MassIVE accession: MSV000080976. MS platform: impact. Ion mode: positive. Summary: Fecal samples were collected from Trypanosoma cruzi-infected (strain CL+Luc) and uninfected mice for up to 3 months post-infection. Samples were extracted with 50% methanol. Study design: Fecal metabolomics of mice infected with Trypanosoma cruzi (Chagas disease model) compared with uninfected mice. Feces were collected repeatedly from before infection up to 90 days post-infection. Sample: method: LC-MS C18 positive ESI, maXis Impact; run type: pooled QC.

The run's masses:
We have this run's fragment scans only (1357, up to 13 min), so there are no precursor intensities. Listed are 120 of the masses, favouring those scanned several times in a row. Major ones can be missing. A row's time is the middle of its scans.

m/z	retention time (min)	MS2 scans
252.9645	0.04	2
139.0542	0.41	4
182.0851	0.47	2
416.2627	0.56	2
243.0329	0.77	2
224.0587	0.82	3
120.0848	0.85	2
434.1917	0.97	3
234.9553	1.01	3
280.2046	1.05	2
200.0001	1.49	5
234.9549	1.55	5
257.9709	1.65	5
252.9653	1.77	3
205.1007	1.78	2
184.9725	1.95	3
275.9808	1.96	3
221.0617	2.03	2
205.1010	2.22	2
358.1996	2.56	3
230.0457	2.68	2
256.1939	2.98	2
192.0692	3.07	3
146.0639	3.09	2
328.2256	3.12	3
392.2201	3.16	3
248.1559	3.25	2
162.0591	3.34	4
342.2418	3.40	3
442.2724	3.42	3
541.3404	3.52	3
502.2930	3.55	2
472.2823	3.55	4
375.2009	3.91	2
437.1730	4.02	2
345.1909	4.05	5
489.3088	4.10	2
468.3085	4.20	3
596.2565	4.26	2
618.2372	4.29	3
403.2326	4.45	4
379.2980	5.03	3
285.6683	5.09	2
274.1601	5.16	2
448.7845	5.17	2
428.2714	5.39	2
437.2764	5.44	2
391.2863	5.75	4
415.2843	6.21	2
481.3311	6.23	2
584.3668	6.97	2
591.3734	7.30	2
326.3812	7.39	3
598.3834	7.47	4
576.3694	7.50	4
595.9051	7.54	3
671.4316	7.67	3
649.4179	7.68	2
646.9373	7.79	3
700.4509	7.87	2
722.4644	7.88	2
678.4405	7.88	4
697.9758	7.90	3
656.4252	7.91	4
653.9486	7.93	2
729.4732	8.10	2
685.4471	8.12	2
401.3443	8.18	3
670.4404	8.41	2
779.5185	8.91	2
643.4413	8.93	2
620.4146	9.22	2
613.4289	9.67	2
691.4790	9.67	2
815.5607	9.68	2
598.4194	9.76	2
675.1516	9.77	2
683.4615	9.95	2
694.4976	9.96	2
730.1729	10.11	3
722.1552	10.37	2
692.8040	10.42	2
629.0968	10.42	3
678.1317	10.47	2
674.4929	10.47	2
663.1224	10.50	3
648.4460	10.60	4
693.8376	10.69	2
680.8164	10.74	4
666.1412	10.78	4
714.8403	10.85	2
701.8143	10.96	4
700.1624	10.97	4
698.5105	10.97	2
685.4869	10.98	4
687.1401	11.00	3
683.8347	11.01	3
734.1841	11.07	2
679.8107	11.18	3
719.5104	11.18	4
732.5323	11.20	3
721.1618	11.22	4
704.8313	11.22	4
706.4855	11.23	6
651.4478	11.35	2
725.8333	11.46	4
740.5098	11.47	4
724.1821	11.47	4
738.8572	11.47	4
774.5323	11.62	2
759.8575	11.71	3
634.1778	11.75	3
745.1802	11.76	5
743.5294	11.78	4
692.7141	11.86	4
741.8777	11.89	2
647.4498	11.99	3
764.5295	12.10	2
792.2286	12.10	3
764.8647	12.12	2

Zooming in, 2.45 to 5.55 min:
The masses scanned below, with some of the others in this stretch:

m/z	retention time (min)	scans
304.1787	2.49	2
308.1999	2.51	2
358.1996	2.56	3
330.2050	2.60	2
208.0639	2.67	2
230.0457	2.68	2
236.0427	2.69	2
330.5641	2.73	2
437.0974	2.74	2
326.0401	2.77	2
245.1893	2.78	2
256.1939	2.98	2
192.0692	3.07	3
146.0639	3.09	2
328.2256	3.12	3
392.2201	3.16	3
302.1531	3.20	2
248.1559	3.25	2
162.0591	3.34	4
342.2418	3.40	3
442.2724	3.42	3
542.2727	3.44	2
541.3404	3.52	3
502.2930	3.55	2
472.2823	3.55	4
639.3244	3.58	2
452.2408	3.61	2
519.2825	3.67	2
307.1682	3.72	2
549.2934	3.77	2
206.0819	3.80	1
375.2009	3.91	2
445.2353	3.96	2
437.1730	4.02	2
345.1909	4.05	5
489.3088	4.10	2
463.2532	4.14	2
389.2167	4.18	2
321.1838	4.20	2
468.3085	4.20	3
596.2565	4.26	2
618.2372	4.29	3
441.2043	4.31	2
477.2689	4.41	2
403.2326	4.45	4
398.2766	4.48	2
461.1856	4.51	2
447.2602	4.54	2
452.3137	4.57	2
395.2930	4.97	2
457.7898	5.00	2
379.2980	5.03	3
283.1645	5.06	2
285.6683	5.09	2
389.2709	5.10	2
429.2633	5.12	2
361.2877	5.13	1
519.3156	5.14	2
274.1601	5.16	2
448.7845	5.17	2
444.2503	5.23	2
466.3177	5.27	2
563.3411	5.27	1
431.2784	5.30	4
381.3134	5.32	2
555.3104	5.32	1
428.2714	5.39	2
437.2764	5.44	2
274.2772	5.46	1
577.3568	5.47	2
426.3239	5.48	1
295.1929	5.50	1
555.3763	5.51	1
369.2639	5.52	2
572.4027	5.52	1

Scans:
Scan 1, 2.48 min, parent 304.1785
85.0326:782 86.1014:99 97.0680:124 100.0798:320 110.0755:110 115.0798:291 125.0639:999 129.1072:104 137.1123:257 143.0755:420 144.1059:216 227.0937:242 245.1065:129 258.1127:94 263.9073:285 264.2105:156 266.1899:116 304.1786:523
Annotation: Ion formula C14H26NO6+; adduct and structure open. Some main peaks are unassigned, so the spectrum may be mixed.

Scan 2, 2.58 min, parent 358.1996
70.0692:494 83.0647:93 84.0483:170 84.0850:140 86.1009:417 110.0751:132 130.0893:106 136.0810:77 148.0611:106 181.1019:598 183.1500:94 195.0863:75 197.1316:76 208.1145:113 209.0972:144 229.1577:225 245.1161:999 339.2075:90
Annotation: Likely formula C16H27N3O6 ([M+H]+, ion C16H28N3O6+). Estimated probability 0.85.
Peak formulas, by exact mass:
- 148.0611: C5H10NO4+
- 181.1019: C14H13+
- 183.1500: C10H19N2O+ (C6H9NO5 lost)
- 208.1145: C15H14N+
- 209.0972: C15H13O+
- 229.1577: C11H21N2O3+ (C5H7NO3 lost)
- 245.1161: C10H17N2O5+ (C6H11NO lost)

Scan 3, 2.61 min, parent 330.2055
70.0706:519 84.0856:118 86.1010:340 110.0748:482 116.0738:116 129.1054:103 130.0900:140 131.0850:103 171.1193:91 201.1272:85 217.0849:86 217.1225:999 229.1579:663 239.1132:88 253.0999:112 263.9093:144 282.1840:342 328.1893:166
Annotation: Ion formula probably C15H28N3O5+. This scan alone may not settle the call. Estimated probability 0.73.
Peak formulas, by exact mass:
- 131.0850: C10H11+
- 171.1193: C13H15+
- 217.0849: C8H13N2O5+ (C7H15N lost)
- 217.1225: C14H17O2+
- 229.1579: C11H21N2O3+ (C4H7NO2 lost)
- 282.1840: C14H24N3O3+ (CH4O2 lost)
Candidates for C15H27N3O5 [M+H]+, with the chance of each:
- Ile-Pro-Thr, CCC(C)C(N)C(=O)N1CCCC1C(=O)NC(C(=O)O)C(C)O (4%)
- Ile-Thr-Pro, CCC(C)C(N)C(=O)NC(C(=O)N1CCCC1C(=O)O)C(C)O (3%)
- Leu-Pro-Thr, CC(C)CC(N)C(=O)N1CCCC1C(=O)NC(C(=O)O)C(C)O (3%)
- something else (90%)

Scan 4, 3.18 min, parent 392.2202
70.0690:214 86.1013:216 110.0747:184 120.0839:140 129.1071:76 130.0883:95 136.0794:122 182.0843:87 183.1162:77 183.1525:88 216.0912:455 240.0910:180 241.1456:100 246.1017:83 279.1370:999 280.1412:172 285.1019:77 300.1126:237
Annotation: [M+H]+ of C20H29N3O5; a weak lead is Ile-Pro-Tyr, CCC(C)C(N)C(=O)N1CCCC1C(=O)NC(Cc1ccc(O)cc1)C(=O)O or something close to it. Estimated probability 0.51.
Peak formulas, by exact mass:
- 130.0883: C6H12NO2+
- 183.1162: C14H15+
- 241.1456: C13H21O4+ (C7H9N3O lost)
Candidates for C20H29N3O5 [M+H]+, with the chance of each:
- Ile-Pro-Tyr, CCC(C)C(N)C(=O)N1CCCC1C(=O)NC(Cc1ccc(O)cc1)C(=O)O (14%)
- Leu-Pro-Tyr, CC(C)CC(N)C(=O)N1CCCC1C(=O)NC(Cc1ccc(O)cc1)C(=O)O (4%)
- something else (82%)

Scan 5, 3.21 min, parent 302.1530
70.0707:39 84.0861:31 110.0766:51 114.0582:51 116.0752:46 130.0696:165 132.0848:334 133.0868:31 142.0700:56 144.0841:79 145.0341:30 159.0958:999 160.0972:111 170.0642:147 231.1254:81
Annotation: Ion formula probably C16H20N3O3+. This scan alone may not settle the call. Some main peaks are unassigned, so the spectrum may be mixed.

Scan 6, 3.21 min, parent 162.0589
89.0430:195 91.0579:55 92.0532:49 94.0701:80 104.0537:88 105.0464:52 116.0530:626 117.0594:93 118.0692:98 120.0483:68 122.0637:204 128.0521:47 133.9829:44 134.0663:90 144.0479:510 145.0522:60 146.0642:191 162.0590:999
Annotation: Ion formula C6H12NO2S+; adduct and structure open. This scan alone may not settle the call. Estimated probability 0.92.
Peak formulas, by exact mass:
- 89.0430: C4H9S+ (C2H3NO2 lost)
- 91.0579: C4H11S+ (C2HNO2 lost)
- 92.0532: C3H10NS+ (C3H2O2 lost)
- 104.0537: C4H10NS+ (C2H2O2 lost)
- 116.0530: C5H10NS+ (CH2O2 lost)
- 118.0692: C5H12NS+ (CO2 lost)
- 120.0483: C4H10NOS+ (C2H2O lost)
- 144.0479: C6H10NOS+ (H2O lost)
- 162.0590: precursor

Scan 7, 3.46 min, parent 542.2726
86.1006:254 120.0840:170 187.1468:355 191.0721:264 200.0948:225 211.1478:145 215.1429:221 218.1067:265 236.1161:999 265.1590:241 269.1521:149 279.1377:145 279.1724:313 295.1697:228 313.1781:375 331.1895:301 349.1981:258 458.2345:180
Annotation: Likely formula C25H39N3O10 ([M+H]+, ion C25H40N3O10+). Estimated probability 0.90. Likely class: Carboxylic acids and derivatives.
Peak formulas, by exact mass:
- 187.1468: C9H19N2O2+
- 191.0721: C11H11O3+
- 211.1478: C16H19+
- 236.1161: C9H18NO6+
- 265.1590: C19H21O+
- 269.1521: C13H21N2O4+
- 279.1724: C15H23N2O3+
- 313.1781: C15H25N2O5+
- 349.1981: C15H29N2O7+ (C10H11NO3 lost)
- 458.2345: C24H32N3O6+
Candidates for C25H39N3O10 [M+H]+, with the chance of each:
- CC(C)CC(NC(=O)C(NCC(=O)C(O)C(O)C(O)CO)C(C)O)C(=O)NC(Cc1ccccc1)C(=O)O (in silico) (18%)
- CCC(C)C(NC(=O)C(NCC(=O)C(O)C(O)C(O)CO)C(C)O)C(=O)NC(Cc1ccccc1)C(=O)O (in silico) (3%)
- something else (79%)

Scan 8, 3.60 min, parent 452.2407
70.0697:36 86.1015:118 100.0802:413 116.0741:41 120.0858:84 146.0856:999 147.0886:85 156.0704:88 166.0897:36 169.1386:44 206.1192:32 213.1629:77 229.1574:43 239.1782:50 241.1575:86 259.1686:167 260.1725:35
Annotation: Likely formula C22H33N3O7 ([M+H]+, ion C22H34N3O7+). Estimated probability 0.87. Likely class: Carboxylic acids and derivatives.
Peak formulas, by exact mass:
- 213.1629: C11H21N2O2+
- 229.1574: C11H21N2O3+
- 239.1782: C13H23N2O2+
- 241.1575: C12H21N2O3+

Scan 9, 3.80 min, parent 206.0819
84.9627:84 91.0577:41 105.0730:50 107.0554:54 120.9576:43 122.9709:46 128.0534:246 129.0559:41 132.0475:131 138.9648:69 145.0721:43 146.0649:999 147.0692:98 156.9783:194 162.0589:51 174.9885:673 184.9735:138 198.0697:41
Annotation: Ion formula probably C11H12NO3+. Some main peaks are unassigned, so the spectrum may be mixed.

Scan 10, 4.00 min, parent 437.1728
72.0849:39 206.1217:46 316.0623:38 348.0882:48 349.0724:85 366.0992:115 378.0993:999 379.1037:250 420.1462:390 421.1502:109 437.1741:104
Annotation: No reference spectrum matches. Ranked ion formulas (unconfirmed): C16H29N4O8S+ 0.27. Losses from the precursor: NH3 to 420.1462, C3H9N to 378.0993.

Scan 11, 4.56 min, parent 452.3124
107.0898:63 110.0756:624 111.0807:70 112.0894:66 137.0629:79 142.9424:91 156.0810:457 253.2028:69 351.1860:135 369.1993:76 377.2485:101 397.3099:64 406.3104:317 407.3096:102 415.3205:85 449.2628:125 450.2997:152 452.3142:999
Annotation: Ion formula C24H42N3O5+; adduct and structure open. This scan alone may not settle the call.

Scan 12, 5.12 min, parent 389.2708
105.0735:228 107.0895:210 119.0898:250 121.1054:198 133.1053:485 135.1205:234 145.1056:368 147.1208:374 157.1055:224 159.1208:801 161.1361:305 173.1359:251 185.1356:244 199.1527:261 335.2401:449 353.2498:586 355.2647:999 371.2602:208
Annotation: Ion formula C24H37O4+; adduct and structure open. Some main peaks are unassigned, so the spectrum may be mixed.

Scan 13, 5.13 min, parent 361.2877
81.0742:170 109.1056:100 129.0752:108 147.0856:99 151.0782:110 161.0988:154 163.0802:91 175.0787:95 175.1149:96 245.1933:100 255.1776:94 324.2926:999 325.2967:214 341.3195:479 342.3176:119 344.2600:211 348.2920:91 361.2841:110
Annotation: Ion formula C22H37N2O2+; adduct and structure open. This scan alone may not settle the call. Some main peaks are unassigned, so the spectrum may be mixed.

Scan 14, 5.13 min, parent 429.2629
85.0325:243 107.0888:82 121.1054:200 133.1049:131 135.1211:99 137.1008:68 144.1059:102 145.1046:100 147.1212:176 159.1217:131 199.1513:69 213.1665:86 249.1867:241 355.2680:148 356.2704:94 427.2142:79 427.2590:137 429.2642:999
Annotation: Ion formula probably C24H38NaO5+.

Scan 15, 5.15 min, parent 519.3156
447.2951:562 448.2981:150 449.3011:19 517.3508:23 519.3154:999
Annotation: Likely formula C24H48O10 ([M+Na]+, ion C24H48NaO10+). Estimated probability 0.85.
Candidates for C24H48O10 [M+Na]+, with the chance of each:
- CC(O)COC(C)COC(C)COC(C)COC(C)COC(C)COC(C)COCCC(=O)O (22%)
- CC(O)COC(C)COC(C)COC(C)COC(C)COC(C)COC(C)COC(C)C(=O)O (in silico) (4%)
- CCCCCCCOCCOCCOCCOCCOCCOCCOCCOCCC(=O)O (3%)
- CC(CO)OCC(C)OCC(C)OCC(C)OCC(C)OCC(C)OCC(C)OCCC(=O)O (in silico) (3%)
- something else (68%)

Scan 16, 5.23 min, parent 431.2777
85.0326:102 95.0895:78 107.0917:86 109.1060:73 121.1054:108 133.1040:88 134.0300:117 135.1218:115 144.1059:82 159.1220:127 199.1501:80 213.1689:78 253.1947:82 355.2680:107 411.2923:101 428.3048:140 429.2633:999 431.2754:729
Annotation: Ion formula probably C24H40NaO5+.

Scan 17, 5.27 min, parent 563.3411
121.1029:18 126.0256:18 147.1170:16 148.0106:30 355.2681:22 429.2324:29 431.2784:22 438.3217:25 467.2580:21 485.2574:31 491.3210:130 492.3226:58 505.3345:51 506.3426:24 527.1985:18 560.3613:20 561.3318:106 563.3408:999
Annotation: Ion formula probably C27H51N2O8S+. This scan alone may not settle the call. Estimated probability 0.57.
Peak formulas, by exact mass:
- 121.1029: C9H13+
- 147.1170: C11H15+
- 438.3217: C25H44NO5+ (C2H7NO3S lost)
- 467.2580: C24H39N2O5S+
- 485.2574: C25H41O7S+
- 491.3210: C24H47N2O6S+ (C3H4O2 lost)
- 505.3345: C25H49N2O6S+ (C2H2O2 lost)
- 563.3408: precursor
Candidates for C27H50N2O8S [M+H]+, with the chance of each:
- C[N+](C)(C)CC(CC(=O)[O-])OC(=O)CCCCCCCC=CCCCCCCCC(=O)NCCS(=O)(=O)O (in silico) (10%)
- something else (90%)

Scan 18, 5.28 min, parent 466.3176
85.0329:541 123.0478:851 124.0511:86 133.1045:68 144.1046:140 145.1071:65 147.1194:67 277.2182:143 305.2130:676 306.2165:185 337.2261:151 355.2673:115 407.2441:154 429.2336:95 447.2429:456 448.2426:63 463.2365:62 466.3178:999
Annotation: Likely formula C26H43NO6 ([M+H]+, ion C26H44NO6+).

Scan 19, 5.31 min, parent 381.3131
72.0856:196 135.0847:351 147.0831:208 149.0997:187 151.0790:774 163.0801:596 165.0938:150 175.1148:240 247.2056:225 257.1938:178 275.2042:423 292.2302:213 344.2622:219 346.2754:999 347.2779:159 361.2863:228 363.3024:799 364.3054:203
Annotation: Ion formula probably C22H41N2O3+. This scan alone may not settle the call. Some main peaks are unassigned, so the spectrum may be mixed.

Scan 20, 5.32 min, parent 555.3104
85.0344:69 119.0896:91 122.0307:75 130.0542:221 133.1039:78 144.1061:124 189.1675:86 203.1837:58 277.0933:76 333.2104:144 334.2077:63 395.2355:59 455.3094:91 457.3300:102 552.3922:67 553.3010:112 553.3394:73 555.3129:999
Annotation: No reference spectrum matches. No formula scored well. Losses from the precursor: H3PO4 to 457.3300.

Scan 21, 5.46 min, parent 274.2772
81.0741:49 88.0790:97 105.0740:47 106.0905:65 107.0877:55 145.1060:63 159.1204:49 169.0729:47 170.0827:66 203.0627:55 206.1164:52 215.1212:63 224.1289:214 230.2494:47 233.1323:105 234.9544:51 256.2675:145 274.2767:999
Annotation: Ion formula probably C16H36NO2+. This scan alone may not settle the call.

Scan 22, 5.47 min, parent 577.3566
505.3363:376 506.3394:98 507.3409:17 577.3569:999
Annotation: Likely formula C27H54O11 ([M+Na]+, ion C27H54NaO11+). Estimated probability 0.86. Likely class: Organooxygen compounds. Another ion of the same compound would help confirm this.

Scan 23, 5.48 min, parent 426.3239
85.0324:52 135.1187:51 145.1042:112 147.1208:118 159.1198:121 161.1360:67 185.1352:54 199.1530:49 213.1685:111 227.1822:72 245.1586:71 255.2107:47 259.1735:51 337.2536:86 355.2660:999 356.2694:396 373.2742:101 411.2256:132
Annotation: Likely cholic acid, CC(CCC(=O)O)C1CCC2C3C(O)CC4CC(O)CCC4(C)C3CC(O)C12C or a close isomer (C24H40O5, [M+NH4]+). Estimated probability 0.72. Likely class: Steroids and steroid derivatives. This scan alone may not settle the call.
Peak formulas, by exact mass:
- 135.1187: C10H15+
- 185.1352: C14H17+
- 227.1822: C17H23+
- 337.2536: C24H33O+
- 355.2660: C24H35O2+
- 373.2742: C24H37O3+ (2 H2O + NH3 lost)
Candidates for C24H40O5 [M+NH4]+, with the chance of each:
- cholic acid, CC(CCC(=O)O)C1CCC2C3C(O)CC4CC(O)CCC4(C)C3CC(O)C12C (10%)
- 1,3,12-Trihydroxycholan-24-oic acid, CC(CCC(=O)O)C1CCC2C3CCC4CC(O)CC(O)C4(C)C3CC(O)C12C (5%)
- CC(CCC(=O)O)C1CC(O)C2C3CCC4CC(O)CCC4(C)C3C(O)CC12C (3%)
- something else (82%)

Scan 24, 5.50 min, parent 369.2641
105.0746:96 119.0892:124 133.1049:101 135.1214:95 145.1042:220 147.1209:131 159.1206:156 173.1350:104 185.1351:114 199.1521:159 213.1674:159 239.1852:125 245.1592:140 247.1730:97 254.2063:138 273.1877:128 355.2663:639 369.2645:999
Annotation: Ion formula probably C21H37O5+. Another ion of the same compound would help confirm this. Some main peaks are unassigned, so the spectrum may be mixed.

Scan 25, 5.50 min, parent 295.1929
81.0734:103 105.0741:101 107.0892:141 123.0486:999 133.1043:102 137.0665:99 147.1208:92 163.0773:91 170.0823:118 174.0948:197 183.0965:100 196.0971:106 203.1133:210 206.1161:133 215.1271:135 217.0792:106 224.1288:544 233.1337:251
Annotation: Ion formula probably C17H27O4+. This spectrum alone may not be enough to confirm it. Some main peaks are unassigned, so the spectrum may be mixed.

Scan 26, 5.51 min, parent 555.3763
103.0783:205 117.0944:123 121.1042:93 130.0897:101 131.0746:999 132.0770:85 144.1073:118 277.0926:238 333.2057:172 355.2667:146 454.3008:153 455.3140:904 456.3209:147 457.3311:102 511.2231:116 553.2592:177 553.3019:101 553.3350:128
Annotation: Appears at about the same time as scan 22, and together they fit one molecule, C27H54O11, as [M+Na]+ there and [M+H]+ here. So this ion is probably C27H55O11+.

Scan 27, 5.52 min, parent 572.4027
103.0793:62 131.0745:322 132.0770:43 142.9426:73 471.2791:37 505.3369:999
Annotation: Elutes with scan 22, and together they fit one molecule, C27H54O11, as [M+Na]+ there and [M+NH4]+ here. That would make the ion C27H58NO11+.
Peak formulas, by exact mass:
- 505.3369: C26H49O9+

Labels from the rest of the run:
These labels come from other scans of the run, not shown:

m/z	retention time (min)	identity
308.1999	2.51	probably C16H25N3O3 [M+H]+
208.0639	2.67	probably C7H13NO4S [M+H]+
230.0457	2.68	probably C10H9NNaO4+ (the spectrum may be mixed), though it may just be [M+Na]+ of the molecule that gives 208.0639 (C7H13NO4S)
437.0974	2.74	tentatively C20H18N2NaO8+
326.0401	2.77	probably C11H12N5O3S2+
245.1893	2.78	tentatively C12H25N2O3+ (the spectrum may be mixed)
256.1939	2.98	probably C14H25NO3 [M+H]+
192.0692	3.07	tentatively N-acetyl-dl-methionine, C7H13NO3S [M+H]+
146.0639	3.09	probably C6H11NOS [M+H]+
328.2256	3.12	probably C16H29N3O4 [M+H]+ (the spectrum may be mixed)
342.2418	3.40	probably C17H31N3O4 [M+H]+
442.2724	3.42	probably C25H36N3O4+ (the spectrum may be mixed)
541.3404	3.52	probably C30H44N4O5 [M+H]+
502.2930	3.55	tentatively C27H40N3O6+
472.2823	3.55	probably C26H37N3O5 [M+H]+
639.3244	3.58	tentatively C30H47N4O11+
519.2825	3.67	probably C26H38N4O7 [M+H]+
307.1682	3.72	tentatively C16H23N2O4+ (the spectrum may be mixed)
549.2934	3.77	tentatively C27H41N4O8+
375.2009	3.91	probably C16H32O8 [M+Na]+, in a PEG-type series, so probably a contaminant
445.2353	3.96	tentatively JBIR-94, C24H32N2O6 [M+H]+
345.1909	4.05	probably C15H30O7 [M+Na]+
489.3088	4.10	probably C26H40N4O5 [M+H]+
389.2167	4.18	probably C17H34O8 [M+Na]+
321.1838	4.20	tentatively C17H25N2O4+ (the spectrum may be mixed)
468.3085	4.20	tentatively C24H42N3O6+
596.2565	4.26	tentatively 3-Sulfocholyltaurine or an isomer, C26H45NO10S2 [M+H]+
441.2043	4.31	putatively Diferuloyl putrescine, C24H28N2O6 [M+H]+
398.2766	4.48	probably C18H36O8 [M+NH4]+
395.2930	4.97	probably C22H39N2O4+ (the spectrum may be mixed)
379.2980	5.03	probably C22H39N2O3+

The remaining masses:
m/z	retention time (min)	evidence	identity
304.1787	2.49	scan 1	probably C14H26NO6+ (the spectrum may be mixed)
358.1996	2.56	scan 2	probably C16H27N3O6 [M+H]+
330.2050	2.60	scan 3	tentatively C15H28N3O5+
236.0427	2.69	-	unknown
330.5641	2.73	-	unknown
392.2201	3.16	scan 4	tentatively Ile-Pro-Tyr or an isomer, C20H29N3O5 [M+H]+
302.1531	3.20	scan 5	tentatively C16H20N3O3+ (the spectrum may be mixed)
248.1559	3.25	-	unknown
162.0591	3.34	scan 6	probably C6H12NO2S+
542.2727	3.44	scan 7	probably C25H39N3O10 [M+H]+
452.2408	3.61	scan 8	probably C22H33N3O7 [M+H]+
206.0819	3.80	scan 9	tentatively C11H12NO3+ (the spectrum may be mixed)
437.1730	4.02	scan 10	unknown
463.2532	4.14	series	probably a PEG-type polymer or detergent, in a series with steps of C2H4O
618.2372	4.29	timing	probably [M+Na]+ of the molecule that gives 596.2565 (tentatively 3-Sulfocholyltaurine or an isomer)
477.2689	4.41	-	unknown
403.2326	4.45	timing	probably [M+Na]+ of the molecule that gives 398.2766 (C18H36O8)
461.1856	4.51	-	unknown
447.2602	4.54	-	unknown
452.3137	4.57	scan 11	probably C24H42N3O5+
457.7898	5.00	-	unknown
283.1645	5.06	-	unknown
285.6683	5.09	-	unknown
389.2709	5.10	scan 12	probably C24H37O4+ (the spectrum may be mixed)
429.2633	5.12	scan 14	tentatively C24H38NaO5+
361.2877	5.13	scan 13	probably C22H37N2O2+ (the spectrum may be mixed)
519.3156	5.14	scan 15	probably C24H48O10 [M+Na]+
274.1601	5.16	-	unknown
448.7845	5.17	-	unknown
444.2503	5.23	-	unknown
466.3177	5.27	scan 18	probably C26H43NO6 [M+H]+
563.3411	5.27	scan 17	tentatively C27H51N2O8S+
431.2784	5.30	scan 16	tentatively C24H40NaO5+
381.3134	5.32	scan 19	tentatively C22H41N2O3+ (the spectrum may be mixed)
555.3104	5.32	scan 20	unknown
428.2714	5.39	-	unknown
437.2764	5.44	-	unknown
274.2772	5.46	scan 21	tentatively C16H36NO2+
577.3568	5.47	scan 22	probably C27H54O11 [M+Na]+
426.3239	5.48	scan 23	likely cholic acid or an isomer, C24H40O5 [M+NH4]+
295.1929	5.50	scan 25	tentatively C17H27O4+ (the spectrum may be mixed)
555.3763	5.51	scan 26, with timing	probably [M+H]+ of the molecule that gives 577.3568 (C27H54O11)
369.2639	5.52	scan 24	tentatively C21H37O5+ (the spectrum may be mixed)
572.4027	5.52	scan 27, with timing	probably [M+NH4]+ of the molecule that gives 577.3568 (C27H54O11)

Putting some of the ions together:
- At 4.26 min, 2 masses probably come from one molecule, tentatively 3-Sulfocholyltaurine or an isomer (C26H45NO10S2): 596.2565 [M+H]+ and 618.2372 [M+Na]+.
- At 4.48 min, 2 masses probably come from one molecule, C18H36O8: 398.2766 [M+NH4]+ and 403.2326 [M+Na]+.
- At 5.47 min, 3 masses probably come from one molecule, C27H54O11: 577.3568 [M+Na]+, 555.3763 [M+H]+ and 572.4027 [M+NH4]+.